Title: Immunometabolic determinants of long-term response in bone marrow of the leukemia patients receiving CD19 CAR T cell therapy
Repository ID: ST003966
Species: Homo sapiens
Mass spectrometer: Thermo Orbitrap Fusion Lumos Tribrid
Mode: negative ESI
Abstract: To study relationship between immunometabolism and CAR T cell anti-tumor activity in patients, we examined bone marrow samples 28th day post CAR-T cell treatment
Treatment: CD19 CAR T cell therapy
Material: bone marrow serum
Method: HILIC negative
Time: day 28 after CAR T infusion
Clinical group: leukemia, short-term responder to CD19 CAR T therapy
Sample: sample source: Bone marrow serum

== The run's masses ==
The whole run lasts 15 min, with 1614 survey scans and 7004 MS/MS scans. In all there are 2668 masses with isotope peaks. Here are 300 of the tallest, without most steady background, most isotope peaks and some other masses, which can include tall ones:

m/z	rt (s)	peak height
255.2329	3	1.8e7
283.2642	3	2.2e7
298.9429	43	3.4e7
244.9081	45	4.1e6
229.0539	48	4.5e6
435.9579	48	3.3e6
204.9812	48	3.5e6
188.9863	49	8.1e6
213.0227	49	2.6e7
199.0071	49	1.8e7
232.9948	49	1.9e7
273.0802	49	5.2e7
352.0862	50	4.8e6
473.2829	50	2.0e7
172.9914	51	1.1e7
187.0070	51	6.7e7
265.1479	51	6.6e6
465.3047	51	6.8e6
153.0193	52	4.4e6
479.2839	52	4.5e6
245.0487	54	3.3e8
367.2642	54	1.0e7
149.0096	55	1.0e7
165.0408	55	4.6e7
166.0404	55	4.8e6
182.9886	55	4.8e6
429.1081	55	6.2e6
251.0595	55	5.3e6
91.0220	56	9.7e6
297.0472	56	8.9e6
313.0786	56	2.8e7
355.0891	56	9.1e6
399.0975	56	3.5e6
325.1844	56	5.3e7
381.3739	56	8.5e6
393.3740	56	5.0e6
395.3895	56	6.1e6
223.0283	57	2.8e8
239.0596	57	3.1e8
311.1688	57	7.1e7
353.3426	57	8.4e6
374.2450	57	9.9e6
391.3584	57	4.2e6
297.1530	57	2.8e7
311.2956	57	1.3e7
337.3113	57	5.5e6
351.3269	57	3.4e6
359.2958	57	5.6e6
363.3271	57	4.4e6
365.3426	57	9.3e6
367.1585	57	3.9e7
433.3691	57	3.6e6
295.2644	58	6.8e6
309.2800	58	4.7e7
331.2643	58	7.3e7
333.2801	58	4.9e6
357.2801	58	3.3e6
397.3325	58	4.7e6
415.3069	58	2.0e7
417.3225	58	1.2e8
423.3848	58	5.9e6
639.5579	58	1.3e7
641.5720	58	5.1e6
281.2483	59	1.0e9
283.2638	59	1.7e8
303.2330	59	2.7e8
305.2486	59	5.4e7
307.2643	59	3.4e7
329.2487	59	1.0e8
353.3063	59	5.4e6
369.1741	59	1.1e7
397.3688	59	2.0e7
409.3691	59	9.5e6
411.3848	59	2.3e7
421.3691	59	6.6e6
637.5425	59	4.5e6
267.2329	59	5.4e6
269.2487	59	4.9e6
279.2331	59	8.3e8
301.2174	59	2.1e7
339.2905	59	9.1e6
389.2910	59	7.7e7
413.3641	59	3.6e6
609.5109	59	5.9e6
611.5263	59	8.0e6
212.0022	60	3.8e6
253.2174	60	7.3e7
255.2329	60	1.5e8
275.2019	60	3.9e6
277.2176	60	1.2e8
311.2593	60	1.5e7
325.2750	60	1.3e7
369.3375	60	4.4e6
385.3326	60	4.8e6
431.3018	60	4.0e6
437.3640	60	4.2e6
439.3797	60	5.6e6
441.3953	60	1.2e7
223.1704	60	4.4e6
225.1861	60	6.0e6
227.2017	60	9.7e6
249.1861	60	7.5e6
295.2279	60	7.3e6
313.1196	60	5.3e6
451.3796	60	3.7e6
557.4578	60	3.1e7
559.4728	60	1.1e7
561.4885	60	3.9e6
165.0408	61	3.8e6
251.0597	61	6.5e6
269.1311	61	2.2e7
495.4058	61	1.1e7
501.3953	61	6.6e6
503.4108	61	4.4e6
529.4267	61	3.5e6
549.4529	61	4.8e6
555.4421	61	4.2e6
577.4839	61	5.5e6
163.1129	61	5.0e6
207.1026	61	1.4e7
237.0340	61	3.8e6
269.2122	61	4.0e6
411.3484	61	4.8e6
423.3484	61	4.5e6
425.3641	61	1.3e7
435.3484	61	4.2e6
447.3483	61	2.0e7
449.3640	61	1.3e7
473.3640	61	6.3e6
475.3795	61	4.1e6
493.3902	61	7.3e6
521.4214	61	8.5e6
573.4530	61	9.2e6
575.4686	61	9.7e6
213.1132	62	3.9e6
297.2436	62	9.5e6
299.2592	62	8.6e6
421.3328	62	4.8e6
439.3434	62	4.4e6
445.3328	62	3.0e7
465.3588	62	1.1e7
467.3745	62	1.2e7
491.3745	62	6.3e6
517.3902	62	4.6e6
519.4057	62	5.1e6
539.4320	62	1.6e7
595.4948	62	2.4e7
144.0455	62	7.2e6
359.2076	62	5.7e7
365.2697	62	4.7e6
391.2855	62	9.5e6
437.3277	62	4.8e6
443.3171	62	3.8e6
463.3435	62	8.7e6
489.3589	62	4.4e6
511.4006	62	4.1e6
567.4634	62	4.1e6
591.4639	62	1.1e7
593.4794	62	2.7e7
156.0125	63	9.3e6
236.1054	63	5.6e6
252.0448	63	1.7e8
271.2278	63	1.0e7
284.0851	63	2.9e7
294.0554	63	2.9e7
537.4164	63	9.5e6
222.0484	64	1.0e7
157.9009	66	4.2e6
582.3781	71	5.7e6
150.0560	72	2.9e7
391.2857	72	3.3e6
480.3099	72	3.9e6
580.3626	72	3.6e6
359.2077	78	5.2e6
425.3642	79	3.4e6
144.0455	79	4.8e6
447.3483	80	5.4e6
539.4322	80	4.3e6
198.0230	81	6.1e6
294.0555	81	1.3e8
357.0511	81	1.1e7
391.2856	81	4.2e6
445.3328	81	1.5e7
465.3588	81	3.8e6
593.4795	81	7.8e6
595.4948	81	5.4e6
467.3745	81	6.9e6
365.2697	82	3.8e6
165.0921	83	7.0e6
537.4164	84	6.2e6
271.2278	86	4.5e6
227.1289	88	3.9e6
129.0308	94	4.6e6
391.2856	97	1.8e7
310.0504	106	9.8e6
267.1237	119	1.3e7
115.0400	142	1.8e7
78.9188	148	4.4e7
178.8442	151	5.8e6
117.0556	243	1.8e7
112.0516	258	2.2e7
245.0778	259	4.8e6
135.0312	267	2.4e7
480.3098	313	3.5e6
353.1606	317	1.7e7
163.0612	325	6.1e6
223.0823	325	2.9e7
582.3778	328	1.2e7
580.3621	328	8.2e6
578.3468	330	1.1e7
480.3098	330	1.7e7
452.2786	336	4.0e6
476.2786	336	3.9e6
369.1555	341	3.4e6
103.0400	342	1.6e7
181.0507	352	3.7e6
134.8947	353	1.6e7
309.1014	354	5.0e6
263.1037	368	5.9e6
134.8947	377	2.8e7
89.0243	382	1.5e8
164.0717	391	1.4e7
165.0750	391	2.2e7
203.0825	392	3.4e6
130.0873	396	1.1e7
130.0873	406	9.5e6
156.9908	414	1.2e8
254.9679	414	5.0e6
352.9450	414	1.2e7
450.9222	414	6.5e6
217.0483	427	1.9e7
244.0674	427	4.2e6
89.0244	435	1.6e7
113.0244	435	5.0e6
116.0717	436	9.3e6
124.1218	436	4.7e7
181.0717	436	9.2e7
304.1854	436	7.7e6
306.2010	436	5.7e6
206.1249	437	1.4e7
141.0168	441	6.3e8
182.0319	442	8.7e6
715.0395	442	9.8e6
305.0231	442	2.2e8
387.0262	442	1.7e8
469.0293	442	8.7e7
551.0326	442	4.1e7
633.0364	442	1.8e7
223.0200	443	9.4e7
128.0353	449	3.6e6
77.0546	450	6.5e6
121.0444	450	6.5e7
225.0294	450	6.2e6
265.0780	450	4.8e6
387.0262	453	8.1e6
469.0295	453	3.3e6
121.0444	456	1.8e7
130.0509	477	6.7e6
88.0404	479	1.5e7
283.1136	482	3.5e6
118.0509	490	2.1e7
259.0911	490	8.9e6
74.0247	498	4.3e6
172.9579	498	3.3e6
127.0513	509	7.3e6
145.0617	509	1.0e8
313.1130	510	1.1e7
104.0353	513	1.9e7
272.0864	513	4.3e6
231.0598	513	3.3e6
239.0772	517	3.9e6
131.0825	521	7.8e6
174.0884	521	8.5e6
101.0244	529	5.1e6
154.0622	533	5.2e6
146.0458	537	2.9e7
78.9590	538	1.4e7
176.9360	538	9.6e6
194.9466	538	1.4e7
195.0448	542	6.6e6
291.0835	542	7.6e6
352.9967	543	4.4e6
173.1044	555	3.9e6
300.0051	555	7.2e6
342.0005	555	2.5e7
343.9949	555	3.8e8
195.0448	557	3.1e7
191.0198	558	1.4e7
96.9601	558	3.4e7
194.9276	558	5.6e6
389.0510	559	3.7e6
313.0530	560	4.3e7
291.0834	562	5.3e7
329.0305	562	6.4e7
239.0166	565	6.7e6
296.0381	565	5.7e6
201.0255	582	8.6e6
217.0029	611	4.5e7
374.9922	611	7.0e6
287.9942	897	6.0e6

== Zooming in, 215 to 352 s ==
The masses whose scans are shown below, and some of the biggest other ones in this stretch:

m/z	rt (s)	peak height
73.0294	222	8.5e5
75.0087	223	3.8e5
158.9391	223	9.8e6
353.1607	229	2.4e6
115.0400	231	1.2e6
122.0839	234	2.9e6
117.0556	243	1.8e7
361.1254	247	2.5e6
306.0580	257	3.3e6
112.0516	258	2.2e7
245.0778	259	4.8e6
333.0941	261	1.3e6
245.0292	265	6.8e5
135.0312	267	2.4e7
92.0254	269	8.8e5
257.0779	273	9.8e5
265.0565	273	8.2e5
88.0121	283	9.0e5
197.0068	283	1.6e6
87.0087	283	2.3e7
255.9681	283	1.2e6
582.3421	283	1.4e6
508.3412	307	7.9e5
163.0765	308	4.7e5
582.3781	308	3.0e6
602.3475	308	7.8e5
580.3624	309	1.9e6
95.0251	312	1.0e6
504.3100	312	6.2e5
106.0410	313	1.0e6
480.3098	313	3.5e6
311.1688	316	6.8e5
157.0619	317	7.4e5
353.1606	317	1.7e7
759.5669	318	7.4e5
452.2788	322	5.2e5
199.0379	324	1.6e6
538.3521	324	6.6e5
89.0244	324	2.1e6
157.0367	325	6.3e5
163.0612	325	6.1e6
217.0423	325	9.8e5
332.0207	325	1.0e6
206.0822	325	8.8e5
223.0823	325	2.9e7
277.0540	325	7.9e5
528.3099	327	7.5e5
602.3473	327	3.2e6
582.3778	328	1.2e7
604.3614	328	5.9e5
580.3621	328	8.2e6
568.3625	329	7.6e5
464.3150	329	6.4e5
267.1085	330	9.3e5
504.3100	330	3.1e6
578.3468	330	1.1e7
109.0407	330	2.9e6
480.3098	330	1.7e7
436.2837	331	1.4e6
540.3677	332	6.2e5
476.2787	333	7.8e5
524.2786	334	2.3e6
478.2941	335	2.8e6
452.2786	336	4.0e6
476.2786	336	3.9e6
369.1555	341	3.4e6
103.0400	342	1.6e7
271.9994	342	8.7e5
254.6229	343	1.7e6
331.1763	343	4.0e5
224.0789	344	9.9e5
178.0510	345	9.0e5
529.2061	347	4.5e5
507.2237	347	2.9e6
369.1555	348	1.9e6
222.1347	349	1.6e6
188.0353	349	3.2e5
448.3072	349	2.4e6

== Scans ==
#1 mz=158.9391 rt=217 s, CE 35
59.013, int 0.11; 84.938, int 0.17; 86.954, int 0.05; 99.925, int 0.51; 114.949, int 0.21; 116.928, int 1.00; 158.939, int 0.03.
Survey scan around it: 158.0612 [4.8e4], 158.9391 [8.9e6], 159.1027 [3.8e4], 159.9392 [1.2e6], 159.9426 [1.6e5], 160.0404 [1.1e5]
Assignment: Reads as inorganic or metal-containing ion. Estimated probability 0.80.

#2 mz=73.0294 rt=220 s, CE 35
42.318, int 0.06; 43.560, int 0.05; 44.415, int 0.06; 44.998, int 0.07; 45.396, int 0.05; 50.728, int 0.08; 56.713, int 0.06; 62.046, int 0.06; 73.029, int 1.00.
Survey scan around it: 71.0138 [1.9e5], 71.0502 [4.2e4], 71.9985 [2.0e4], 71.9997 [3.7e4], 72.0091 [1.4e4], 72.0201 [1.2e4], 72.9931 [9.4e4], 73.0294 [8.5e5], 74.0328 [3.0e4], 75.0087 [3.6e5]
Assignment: Ion formula C3H5O2-; adduct and structure open. This scan alone may not settle the call.

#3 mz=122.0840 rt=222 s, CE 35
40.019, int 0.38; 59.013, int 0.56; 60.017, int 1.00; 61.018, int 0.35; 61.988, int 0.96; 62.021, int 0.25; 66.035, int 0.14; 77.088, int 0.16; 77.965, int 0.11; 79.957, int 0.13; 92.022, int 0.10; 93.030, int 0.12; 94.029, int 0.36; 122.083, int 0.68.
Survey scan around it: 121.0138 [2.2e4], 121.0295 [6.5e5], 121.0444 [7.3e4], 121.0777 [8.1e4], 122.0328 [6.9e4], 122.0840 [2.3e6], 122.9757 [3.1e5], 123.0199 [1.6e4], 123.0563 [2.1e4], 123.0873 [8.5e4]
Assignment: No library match. No confident formula. Small ions: 66.035 C4H4N-.

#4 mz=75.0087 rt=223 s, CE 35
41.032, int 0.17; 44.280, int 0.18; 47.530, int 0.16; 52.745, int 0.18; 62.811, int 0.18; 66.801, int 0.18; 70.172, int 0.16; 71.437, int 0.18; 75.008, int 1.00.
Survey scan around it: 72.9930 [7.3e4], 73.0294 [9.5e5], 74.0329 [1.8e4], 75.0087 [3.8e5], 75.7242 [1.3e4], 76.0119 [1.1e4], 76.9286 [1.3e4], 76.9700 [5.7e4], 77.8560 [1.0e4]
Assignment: Tentative composition C2H3O3-. This scan alone may not settle the call. Much of the strong signal is not assigned to this ion.

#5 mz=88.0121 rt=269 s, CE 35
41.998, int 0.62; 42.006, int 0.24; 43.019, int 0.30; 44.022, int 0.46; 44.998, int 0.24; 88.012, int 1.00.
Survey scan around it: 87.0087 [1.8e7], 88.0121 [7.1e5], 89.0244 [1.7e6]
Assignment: Ion formula C3H3O3-; adduct and structure open. The selected precursor is its M+1 isotope peak.

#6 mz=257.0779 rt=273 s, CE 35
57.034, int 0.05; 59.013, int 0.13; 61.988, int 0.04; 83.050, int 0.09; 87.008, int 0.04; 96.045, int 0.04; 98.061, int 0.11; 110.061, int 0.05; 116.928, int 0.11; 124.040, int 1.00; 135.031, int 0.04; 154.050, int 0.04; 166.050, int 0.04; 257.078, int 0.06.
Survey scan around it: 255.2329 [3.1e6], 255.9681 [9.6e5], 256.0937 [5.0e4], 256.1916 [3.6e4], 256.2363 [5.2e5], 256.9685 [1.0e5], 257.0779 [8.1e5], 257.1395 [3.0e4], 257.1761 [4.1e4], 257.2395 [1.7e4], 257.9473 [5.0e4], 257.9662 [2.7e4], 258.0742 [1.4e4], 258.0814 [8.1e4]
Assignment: C10H13N2O6-; most likely C10H14N2O6 as [M-H]-. No structure assigned. Estimated probability 0.96.
Peaks: 57.034: C3H5O-; 59.013: C2H3O2-; 83.050: C5H7O-; 87.008: C3H3O3-; 98.061: C5H8NO-; 110.061: C6H8NO-; 124.040: C6H6NO2-; 166.050: C8H8NO3-; 257.078: C10H13N2O6- (precursor)

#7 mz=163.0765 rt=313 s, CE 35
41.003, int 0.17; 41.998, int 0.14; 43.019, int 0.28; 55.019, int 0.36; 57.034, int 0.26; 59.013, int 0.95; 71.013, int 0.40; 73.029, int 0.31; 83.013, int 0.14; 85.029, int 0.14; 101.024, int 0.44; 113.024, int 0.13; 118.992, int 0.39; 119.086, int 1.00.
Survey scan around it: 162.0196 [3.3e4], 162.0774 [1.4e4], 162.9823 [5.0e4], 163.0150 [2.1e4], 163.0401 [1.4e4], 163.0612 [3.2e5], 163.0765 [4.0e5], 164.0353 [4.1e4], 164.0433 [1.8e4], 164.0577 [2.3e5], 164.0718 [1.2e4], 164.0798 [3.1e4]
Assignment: C10H11O2-; most likely C10H12O2 as [M-H]-. No structure assigned. Estimated probability 0.91.
Structure candidates for C10H12O2 [M-H]-, most likely first: 2-phenylbutyric acid, CCC(C(=O)O)c1ccccc1 (0.23); 2,4,6-trimethylbenzoic acid, Cc1cc(C)c(C(=O)O)c(C)c1 (0.07); CC(C)(C(=O)O)c1ccccc1 (0.03); not listed (0.67)
Peaks: 41.003: C2HO-; 43.019: C2H3O-; 55.019: C3H3O-; 57.034: C3H5O-; 59.013: C2H3O2-; 71.013: C3H3O2-; 73.029: C3H5O2-; 83.013: C4H3O2-; 85.029: C4H5O2-; 119.086: C9H11-

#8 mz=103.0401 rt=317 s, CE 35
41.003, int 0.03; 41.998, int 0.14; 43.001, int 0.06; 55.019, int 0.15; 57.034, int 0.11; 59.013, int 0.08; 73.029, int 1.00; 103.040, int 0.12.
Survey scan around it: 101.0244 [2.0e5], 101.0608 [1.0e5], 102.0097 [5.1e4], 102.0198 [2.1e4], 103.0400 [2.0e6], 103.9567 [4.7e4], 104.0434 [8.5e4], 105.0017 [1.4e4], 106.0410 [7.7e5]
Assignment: Ion formula C4H7O3-; adduct and structure open. Estimated probability 1.00.
Peaks: 55.019: C3H3O-; 57.034: C3H5O-; 59.013: C2H3O2-; 73.029: C3H5O2-; 103.040: C4H7O3- (precursor)

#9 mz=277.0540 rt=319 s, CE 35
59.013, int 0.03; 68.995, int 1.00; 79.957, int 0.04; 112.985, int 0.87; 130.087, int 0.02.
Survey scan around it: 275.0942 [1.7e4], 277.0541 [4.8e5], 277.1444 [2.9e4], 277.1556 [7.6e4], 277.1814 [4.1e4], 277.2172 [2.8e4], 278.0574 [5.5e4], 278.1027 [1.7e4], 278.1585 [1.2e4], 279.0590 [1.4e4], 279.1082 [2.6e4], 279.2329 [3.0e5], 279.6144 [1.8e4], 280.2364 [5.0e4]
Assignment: C8H12F3O7-; most likely C6H12O5 as [M+CF3COO]-. No structure assigned. Estimated probability 0.93. Likely class: Organooxygen compounds. This ion alone may not settle the call.
Peaks: 68.995: CF3-; 112.985: C2F3O2-

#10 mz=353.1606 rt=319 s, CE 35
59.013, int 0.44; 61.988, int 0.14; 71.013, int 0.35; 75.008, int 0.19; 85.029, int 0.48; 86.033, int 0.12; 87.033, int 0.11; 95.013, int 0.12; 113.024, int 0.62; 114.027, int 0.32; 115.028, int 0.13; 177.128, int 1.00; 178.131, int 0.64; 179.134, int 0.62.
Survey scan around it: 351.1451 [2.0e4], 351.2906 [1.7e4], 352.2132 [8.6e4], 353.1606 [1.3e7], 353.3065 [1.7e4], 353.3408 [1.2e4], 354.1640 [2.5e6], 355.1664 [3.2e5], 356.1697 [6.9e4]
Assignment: Ion formula C18H25O7-; adduct and structure open. Estimated probability 0.98.
Peaks: 59.013: C2H3O2-; 71.013: C3H3O2-; 75.008: C2H3O3-; 85.029: C4H5O2-; 95.013: C5H3O2-; 113.024: C5H5O3-; 177.128: C12H17O-

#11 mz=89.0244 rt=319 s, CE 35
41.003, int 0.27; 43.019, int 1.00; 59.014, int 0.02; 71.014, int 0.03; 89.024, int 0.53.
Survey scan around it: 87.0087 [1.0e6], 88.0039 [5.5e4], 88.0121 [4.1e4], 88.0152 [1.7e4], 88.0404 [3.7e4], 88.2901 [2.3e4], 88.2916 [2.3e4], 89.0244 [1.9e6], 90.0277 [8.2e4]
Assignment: Ion formula C3H5O3-; adduct and structure open. Possibly formed in the source. Estimated probability 1.00.
Peaks: 41.003: C2HO-; 43.019: C2H3O-; 89.024: C3H5O3- (precursor)

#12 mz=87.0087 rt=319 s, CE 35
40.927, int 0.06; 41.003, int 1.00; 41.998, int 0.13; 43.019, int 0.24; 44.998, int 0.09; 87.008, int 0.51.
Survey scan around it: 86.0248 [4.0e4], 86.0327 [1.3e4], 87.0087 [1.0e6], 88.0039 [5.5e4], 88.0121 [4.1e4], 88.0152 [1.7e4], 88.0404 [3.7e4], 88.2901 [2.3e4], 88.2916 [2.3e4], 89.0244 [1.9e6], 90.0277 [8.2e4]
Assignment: Ion formula C3H3O3-; adduct and structure open. Estimated probability 1.00.
Peaks: 41.003: C2HO-; 43.019: C2H3O-; 44.998: CHO2-; 87.008: C3H3O3- (precursor)

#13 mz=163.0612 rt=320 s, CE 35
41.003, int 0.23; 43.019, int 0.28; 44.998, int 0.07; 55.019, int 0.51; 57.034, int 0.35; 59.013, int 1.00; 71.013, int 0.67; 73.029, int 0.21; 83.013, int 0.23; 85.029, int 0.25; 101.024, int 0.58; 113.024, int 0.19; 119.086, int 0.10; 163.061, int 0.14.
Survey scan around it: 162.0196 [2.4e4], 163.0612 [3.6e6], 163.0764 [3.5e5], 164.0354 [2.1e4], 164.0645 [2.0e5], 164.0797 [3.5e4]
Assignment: Elutes with scan 9, and the two masses fit one molecule, C6H12O5, as [M+CF3COO]- there and [M-H]- here. The ion is then C6H11O5-.
Peaks: 41.003: C2HO-; 43.019: C2H3O-; 44.998: CHO2-; 55.019: C3H3O-; 57.034: C3H5O-; 59.013: C2H3O2-; 71.013: C3H3O2-; 73.029: C3H5O2-; 83.013: C4H3O2-; 85.029: C4H5O2-; 101.024: C4H5O3-; 113.024: C5H5O3-; 163.061: C6H11O5- (precursor)

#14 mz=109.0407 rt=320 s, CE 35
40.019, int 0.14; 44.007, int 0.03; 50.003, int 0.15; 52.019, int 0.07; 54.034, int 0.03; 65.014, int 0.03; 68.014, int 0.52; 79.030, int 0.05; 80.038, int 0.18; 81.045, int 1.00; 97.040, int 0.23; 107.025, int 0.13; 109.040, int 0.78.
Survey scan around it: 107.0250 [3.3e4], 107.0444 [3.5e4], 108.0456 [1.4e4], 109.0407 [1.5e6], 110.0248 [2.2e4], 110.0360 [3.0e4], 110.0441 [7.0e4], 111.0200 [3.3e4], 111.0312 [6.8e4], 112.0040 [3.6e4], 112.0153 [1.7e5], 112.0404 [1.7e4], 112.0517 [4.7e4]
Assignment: Ion formula C5H5N2O-; adduct and structure open. Estimated probability 1.00. Likely class: Azoles.
Peaks: 40.019: C2H2N-; 50.003: C3N-; 52.019: C3H2N-; 68.014: C3H2NO-; 79.030: C4H3N2-; 80.038: C4H4N2-•; 81.045: C4H5N2-; 109.040: C5H5N2O- (precursor)

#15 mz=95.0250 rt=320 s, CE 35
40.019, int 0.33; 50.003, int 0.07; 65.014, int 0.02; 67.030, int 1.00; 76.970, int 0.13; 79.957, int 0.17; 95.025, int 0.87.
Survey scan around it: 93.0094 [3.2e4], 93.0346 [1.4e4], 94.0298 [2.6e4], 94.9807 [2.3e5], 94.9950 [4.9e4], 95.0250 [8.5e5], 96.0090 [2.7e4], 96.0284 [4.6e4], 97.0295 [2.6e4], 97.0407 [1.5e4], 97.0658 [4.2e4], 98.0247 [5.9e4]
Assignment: C4H3N2O-; most likely C4H4N2O as [M-H]-. No structure assigned. Estimated probability 0.99.
Structure candidates for C4H4N2O [M-H]-, most likely first: 1H-imidazole-5-carbaldehyde, O=Cc1cnc[nH]1 (0.24); 2-Hydroxypyrazine, O=c1cncc[nH]1 (0.03); not listed (0.73)
Peaks: 40.019: C2H2N-; 50.003: C3N-; 67.030: C3H3N2-; 95.025: C4H3N2O- (precursor)

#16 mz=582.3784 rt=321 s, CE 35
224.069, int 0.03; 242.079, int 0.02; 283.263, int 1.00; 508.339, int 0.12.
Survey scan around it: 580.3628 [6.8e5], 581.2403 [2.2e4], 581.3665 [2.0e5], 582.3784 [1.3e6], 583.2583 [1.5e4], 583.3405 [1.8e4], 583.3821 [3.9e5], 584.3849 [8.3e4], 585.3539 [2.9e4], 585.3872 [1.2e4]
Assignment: Lipid LPC 18:0 (C26H54NO7P, [M+CH3COO]-), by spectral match.
Peaks: 224.069: C7H15NO5P-; 242.079: C7H17NO6P-; 283.263: C18H35O2-

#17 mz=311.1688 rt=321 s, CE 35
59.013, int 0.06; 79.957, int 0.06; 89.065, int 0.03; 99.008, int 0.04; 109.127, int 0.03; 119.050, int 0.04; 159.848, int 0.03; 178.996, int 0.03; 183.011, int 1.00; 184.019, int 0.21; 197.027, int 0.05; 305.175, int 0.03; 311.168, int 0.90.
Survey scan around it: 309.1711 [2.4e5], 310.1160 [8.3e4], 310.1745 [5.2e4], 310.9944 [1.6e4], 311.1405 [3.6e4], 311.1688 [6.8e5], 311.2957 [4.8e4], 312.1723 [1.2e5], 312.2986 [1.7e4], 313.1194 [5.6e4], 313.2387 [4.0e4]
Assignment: C17H27O3S-; most likely C17H28O3S as [M-H]-. No structure assigned. Estimated probability 0.98.
Structure candidates for C17H28O3S [M-H]-, most likely first: 4-undecan-3-ylbenzenesulfonic acid, CCCCCCCCC(CC)c1ccc(S(=O)(=O)O)cc1 (0.13); 4-undecan-6-ylbenzenesulfonic acid, CCCCCC(CCCCC)c1ccc(S(=O)(=O)O)cc1 (0.11); C11-LAS, CCCCCCC(CCCC)c1ccc(S(=O)(=O)O)cc1 (0.07); 4-undecan-2-ylbenzenesulfonic acid, CCCCCCCCCC(C)c1ccc(S(=O)(=O)O)cc1 (0.07); not listed (0.62)
Peaks: 59.013: C2H3O2-; 119.050: C8H7O-; 183.011: C8H7O3S-; 184.019: C8H8O3S-•; 197.027: C9H9O3S-; 311.168: C17H27O3S- (precursor)

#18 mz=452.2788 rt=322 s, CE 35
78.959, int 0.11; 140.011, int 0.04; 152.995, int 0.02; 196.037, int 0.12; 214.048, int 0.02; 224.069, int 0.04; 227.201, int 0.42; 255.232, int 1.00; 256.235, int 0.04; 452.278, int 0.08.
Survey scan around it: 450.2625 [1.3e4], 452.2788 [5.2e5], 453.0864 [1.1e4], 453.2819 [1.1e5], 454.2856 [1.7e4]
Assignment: lysophosphatidylethanolamine; LPE 16:0; C21H44NO7P; [M-H]-.
Peaks: 78.959: O3P-; 140.011: C2H7NO4P-; 196.037: C5H11NO5P-; 227.201: C14H27O2-; 255.232: C16H31O2-; 452.278: C21H43NO7P- (precursor)

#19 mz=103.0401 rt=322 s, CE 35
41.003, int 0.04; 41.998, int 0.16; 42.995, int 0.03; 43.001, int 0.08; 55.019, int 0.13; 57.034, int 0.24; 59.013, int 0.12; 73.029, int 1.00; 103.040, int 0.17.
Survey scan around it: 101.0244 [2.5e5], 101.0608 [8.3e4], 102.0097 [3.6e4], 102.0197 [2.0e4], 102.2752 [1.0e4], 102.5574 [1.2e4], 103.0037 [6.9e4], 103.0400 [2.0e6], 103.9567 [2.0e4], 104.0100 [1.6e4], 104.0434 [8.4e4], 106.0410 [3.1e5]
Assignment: Ion formula C4H7O3-; adduct and structure open. Estimated probability 1.00.
Peaks: 41.003: C2HO-; 55.019: C3H3O-; 57.034: C3H5O-; 59.013: C2H3O2-; 73.029: C3H5O2-; 103.040: C4H7O3- (precursor)

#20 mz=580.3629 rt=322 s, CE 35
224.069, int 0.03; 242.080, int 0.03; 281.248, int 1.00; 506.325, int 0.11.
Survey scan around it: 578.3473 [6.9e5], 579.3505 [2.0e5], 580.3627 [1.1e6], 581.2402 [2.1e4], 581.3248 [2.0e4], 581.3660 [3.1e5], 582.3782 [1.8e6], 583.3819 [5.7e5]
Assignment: C28H55NO9P-; most likely C26H52NO7P as [M+CH3COO]-. No structure assigned. Estimated probability 0.96.
Peaks: 281.248: C18H33O2-

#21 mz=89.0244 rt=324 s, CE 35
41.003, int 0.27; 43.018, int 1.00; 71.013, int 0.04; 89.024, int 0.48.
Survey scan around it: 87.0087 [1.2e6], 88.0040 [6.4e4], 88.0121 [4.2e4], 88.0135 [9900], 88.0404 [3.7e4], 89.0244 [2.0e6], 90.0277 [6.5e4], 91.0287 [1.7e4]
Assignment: Ion formula C3H5O3-; adduct and structure open. Possibly formed in the source. Estimated probability 1.00.
Peaks: 41.003: C2HO-; 43.018: C2H3O-; 71.013: C3H3O2-; 89.024: C3H5O3- (precursor)

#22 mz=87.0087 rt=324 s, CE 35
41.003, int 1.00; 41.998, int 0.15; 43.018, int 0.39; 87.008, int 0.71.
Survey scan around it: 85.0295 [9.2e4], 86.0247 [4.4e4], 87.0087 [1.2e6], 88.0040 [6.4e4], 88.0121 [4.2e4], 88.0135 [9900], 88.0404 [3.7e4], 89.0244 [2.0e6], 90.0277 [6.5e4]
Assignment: Ion formula C3H3O3-; adduct and structure open. Estimated probability 1.00.
Peaks: 41.003: C2HO-; 43.018: C2H3O-; 87.008: C3H3O3- (precursor)

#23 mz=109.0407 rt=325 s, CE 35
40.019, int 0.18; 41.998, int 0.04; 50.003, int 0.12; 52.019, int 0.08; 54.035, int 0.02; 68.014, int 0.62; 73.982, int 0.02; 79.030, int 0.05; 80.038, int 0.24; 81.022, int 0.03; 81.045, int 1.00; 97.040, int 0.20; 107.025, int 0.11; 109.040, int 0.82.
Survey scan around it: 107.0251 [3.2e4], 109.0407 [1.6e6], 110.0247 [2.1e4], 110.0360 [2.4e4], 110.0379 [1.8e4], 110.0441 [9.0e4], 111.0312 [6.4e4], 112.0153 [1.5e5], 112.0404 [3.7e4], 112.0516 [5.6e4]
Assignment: Ion formula C5H5N2O-; adduct and structure open. Estimated probability 1.00. Likely class: Azoles.
Peaks: 40.019: C2H2N-; 50.003: C3N-; 52.019: C3H2N-; 68.014: C3H2NO-; 79.030: C4H3N2-; 80.038: C4H4N2-•; 81.045: C4H5N2-; 109.040: C5H5N2O- (precursor)

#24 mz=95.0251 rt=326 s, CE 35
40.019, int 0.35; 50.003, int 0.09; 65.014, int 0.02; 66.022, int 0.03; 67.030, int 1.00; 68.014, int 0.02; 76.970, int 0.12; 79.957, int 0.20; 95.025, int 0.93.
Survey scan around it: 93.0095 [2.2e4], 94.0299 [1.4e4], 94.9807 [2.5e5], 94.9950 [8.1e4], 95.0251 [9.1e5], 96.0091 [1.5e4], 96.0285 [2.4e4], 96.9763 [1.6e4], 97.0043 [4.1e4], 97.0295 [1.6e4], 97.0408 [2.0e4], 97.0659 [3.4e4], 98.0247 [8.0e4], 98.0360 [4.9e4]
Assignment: C4H3N2O-; most likely C4H4N2O as [M-H]-. No structure assigned. Estimated probability 0.99.
Structure candidates for C4H4N2O [M-H]-, most likely first: 1H-imidazole-5-carbaldehyde, O=Cc1cnc[nH]1 (0.24); 2-Hydroxypyrazine, O=c1cncc[nH]1 (0.03); not listed (0.73)
Peaks: 40.019: C2H2N-; 50.003: C3N-; 67.030: C3H3N2-; 95.025: C4H3N2O- (precursor)

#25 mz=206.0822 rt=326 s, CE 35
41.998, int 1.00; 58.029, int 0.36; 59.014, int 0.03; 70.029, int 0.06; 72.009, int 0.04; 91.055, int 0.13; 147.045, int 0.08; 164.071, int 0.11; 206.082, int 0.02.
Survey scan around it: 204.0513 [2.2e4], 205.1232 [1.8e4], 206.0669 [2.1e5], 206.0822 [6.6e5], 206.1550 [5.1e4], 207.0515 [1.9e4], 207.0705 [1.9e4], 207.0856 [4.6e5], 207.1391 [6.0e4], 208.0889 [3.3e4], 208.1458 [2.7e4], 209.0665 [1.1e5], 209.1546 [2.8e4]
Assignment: C11H13NO3, seen as [M-H]-. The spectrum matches N-acetylphenylalanine, CC(=O)NC(Cc1ccccc1)C(=O)O (MSI level 2).
Peaks: 41.998: CNO- cyanate; 58.029: C2H4NO-; 70.029: C3H4NO-; 72.009: C2H2NO2-; 91.055: C7H7-; 147.045: C9H7O2-; 206.082: C11H12NO3- (precursor)

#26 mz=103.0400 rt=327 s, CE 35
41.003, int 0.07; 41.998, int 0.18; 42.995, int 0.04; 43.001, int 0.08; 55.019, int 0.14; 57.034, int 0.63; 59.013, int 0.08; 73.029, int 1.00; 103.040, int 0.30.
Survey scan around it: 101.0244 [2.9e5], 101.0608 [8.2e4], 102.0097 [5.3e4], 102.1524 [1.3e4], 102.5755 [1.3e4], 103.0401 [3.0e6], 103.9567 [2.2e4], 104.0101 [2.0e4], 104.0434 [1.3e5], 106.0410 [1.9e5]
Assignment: Ion formula C4H7O3-; adduct and structure open. Estimated probability 1.00.
Peaks: 41.003: C2HO-; 55.019: C3H3O-; 57.034: C3H5O-; 59.013: C2H3O2-; 73.029: C3H5O2-; 103.040: C4H7O3- (precursor)

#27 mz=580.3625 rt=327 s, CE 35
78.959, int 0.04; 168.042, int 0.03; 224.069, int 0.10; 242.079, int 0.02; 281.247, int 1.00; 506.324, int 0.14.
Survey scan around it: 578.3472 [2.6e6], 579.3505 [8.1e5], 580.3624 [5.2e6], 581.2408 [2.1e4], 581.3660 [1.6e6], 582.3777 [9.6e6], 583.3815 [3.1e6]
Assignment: Ion formula C28H55NO9P-; adduct and structure open. Estimated probability 1.00. Likely class: Glycerophospholipids.
Peaks: 78.959: O3P-; 224.069: C7H15NO5P-; 281.247: C18H33O2-; 506.324: C25H49NO7P-

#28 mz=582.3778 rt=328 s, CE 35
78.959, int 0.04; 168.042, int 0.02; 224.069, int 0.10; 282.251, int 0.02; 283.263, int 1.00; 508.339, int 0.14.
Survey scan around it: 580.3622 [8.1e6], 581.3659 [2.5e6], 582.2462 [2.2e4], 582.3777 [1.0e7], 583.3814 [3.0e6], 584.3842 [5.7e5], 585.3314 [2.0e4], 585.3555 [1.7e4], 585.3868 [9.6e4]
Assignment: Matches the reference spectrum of LPC 18:0: C26H54NO7P, ion [M+CH3COO]-. The spectrum gives chain length, not branching or attachment site.
Peaks: 78.959: O3P-; 168.042: C4H11NO4P-; 224.069: C7H15NO5P-; 283.263: C18H35O2-

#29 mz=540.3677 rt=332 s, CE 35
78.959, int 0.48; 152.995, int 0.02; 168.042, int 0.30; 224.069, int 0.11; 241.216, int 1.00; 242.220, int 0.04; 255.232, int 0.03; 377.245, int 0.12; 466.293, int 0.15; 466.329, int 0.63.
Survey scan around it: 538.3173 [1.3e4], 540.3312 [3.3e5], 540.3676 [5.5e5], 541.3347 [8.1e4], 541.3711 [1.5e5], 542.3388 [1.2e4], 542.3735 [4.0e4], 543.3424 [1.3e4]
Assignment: Level 4: C26H55NO8P-.
Peaks: 78.959: O3P-; 168.042: C4H11NO4P-; 224.069: C7H15NO5P-; 241.216: C15H29O2-; 377.245: C19H38O5P-; 466.293: C22H45NO7P-; 466.329: C23H49NO6P-

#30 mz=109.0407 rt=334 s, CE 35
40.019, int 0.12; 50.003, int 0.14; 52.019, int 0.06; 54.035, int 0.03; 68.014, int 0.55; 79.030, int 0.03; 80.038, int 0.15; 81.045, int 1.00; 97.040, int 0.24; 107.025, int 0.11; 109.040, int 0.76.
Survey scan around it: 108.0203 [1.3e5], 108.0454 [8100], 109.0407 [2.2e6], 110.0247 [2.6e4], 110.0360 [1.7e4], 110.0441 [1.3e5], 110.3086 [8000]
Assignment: Ion formula C5H5N2O-; adduct and structure open. Estimated probability 1.00.
Peaks: 40.019: C2H2N-; 50.003: C3N-; 52.019: C3H2N-; 68.014: C3H2NO-; 80.038: C4H4N2-•; 81.045: C4H5N2-; 109.040: C5H5N2O- (precursor)

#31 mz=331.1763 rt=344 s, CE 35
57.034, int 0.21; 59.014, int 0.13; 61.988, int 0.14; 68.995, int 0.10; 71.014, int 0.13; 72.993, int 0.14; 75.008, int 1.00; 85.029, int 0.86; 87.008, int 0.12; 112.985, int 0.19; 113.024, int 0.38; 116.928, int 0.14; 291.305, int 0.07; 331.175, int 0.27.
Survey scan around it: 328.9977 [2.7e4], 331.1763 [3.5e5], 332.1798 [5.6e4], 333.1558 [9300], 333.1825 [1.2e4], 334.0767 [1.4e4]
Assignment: Ion formula C16H27O7-; adduct and structure open. Estimated probability 1.00.
Peaks: 57.034: C3H5O-; 59.014: C2H3O2-; 71.014: C3H3O2-; 72.993: C2HO3-; 75.008: C2H3O3-; 85.029: C4H5O2-; 87.008: C3H3O3-; 113.024: C5H5O3-; 331.175: C16H27O7- (precursor)

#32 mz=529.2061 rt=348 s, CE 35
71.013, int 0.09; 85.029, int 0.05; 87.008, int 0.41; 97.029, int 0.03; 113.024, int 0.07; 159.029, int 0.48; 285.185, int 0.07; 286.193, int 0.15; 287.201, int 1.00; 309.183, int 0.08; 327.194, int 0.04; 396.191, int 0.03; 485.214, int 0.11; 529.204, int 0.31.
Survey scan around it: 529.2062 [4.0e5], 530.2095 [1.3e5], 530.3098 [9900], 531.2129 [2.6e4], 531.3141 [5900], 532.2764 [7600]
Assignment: C26H34NaO10-; most likely C26H36O10 as [M+Na-2H]-. No structure assigned. This ion alone may not settle the call. Estimated probability 0.91.
Peaks: 71.013: C3H3O2-; 85.029: C4H5O2-; 87.008: C3H3O3-; 113.024: C5H5O3-; 159.029: C6H7O5-; 285.185: C19H25O2-; 286.193: C19H26O2-•; 287.201: C19H27O2-; 309.183: C19H26NaO2-; 485.214: C25H34NaO8-; 529.204: C26H34NaO10- (precursor)

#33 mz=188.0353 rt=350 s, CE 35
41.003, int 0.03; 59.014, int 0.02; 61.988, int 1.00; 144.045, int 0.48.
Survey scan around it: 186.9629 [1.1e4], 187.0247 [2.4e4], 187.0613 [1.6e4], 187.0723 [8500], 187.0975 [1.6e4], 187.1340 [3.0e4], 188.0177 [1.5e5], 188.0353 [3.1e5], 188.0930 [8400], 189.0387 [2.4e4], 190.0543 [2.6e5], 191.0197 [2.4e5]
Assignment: Ion formula C10H6NO3-; adduct and structure open. Estimated probability 1.00.
Peaks: 144.045: C9H6NO-

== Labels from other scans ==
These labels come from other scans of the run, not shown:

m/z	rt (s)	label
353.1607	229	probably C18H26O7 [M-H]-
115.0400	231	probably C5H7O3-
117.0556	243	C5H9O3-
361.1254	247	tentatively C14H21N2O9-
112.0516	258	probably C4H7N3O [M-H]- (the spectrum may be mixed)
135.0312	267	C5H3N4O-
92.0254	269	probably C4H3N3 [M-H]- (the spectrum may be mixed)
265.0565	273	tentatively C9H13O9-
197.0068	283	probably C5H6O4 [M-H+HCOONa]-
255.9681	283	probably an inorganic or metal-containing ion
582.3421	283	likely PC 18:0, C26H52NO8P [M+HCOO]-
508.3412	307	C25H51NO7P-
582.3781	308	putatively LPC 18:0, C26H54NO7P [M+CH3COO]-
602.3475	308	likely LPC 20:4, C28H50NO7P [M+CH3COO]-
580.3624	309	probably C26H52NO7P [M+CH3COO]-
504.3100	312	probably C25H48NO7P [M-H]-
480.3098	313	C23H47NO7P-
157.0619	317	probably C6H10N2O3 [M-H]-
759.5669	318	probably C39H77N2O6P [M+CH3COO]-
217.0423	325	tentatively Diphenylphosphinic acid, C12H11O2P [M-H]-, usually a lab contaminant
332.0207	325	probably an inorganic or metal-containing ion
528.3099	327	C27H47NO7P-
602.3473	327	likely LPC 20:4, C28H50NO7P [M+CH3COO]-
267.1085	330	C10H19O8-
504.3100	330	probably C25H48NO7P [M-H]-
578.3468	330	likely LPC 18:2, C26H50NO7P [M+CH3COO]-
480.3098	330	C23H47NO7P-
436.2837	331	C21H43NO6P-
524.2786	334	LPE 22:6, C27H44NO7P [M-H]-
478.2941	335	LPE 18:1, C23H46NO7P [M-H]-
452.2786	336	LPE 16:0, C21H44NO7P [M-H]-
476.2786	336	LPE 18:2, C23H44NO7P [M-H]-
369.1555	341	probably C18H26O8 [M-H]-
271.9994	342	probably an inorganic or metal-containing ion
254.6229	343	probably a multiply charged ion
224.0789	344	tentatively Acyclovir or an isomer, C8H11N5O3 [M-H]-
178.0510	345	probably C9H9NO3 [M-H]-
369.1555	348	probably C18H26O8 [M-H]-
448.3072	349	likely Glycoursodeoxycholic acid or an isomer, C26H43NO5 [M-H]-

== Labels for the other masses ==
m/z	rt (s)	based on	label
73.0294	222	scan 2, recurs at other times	probably C3H5O2- (perhaps background, or a peak's tail)
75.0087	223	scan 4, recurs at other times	tentatively C2H3O3- (the spectrum may be mixed) (perhaps background, or a peak's tail)
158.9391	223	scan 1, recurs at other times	probably an inorganic or metal-containing ion (perhaps background, or a peak's tail)
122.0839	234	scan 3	unknown
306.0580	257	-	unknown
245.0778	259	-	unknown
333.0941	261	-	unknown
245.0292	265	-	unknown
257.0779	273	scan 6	probably C10H14N2O6 [M-H]-
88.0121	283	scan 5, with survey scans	probably an isotope peak of 87.0087
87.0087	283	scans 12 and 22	C3H3O3-
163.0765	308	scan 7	probably C10H12O2 [M-H]-
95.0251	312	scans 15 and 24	probably C4H4N2O [M-H]-
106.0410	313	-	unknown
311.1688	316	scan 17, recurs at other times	probably C17H28O3S [M-H]- (perhaps background, or a peak's tail)
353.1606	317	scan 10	C18H25O7-
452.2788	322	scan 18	LPE 16:0, C21H44NO7P [M-H]-
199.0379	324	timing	probably [M+Cl]- of the molecule that gives 277.0540 (C6H12O5)
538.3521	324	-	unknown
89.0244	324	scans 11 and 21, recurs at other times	C3H5O3- (perhaps background, or a peak's tail)
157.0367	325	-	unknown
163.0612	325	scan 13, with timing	probably [M-H]- of the molecule that gives 277.0540 (C6H12O5)
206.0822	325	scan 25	putatively N-acetylphenylalanine, C11H13NO3 [M-H]-
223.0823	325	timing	probably [M+CH3COO]- of the molecule that gives 277.0540 (C6H12O5)
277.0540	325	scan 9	probably C6H12O5 [M+CF3COO]-
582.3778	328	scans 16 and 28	putatively LPC 18:0, C26H54NO7P [M+CH3COO]-
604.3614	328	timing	probably [M-H+CH3COONa]- of the molecule that gives 582.3778 (putatively LPC 18:0)
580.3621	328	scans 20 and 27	probably C26H52NO7P [M+CH3COO]-
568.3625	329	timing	probably [M+HCOO]- of the molecule that gives 582.3778 (putatively LPC 18:0)
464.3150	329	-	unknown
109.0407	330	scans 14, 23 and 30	C5H5N2O-
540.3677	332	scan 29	C26H55NO8P-
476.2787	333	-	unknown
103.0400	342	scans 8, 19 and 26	C4H7O3-
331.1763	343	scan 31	C16H27O7-
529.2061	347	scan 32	probably C26H36O10 [M+Na-2H]-
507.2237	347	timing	probably [M-H]- of the molecule that gives 529.2061 (C26H36O10)
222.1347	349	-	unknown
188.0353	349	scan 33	C10H6NO3-

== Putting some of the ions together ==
- At 325 s, 4 masses probably come from one molecule, C6H12O5: 277.0540 [M+CF3COO]-, 163.0612 [M-H]-, 223.0823 [M+CH3COO]- and 199.0379 [M+Cl]-.
- At 328 s, 3 masses probably come from one molecule, putatively LPC 18:0 (C26H54NO7P): 582.3778 [M+CH3COO]-, 568.3625 [M+HCOO]- and 604.3614 [M-H+CH3COONa]-.
- At 347 s, 2 masses probably come from one molecule, C26H36O10: 529.2061 [M+Na-2H]- and 507.2237 [M-H]-.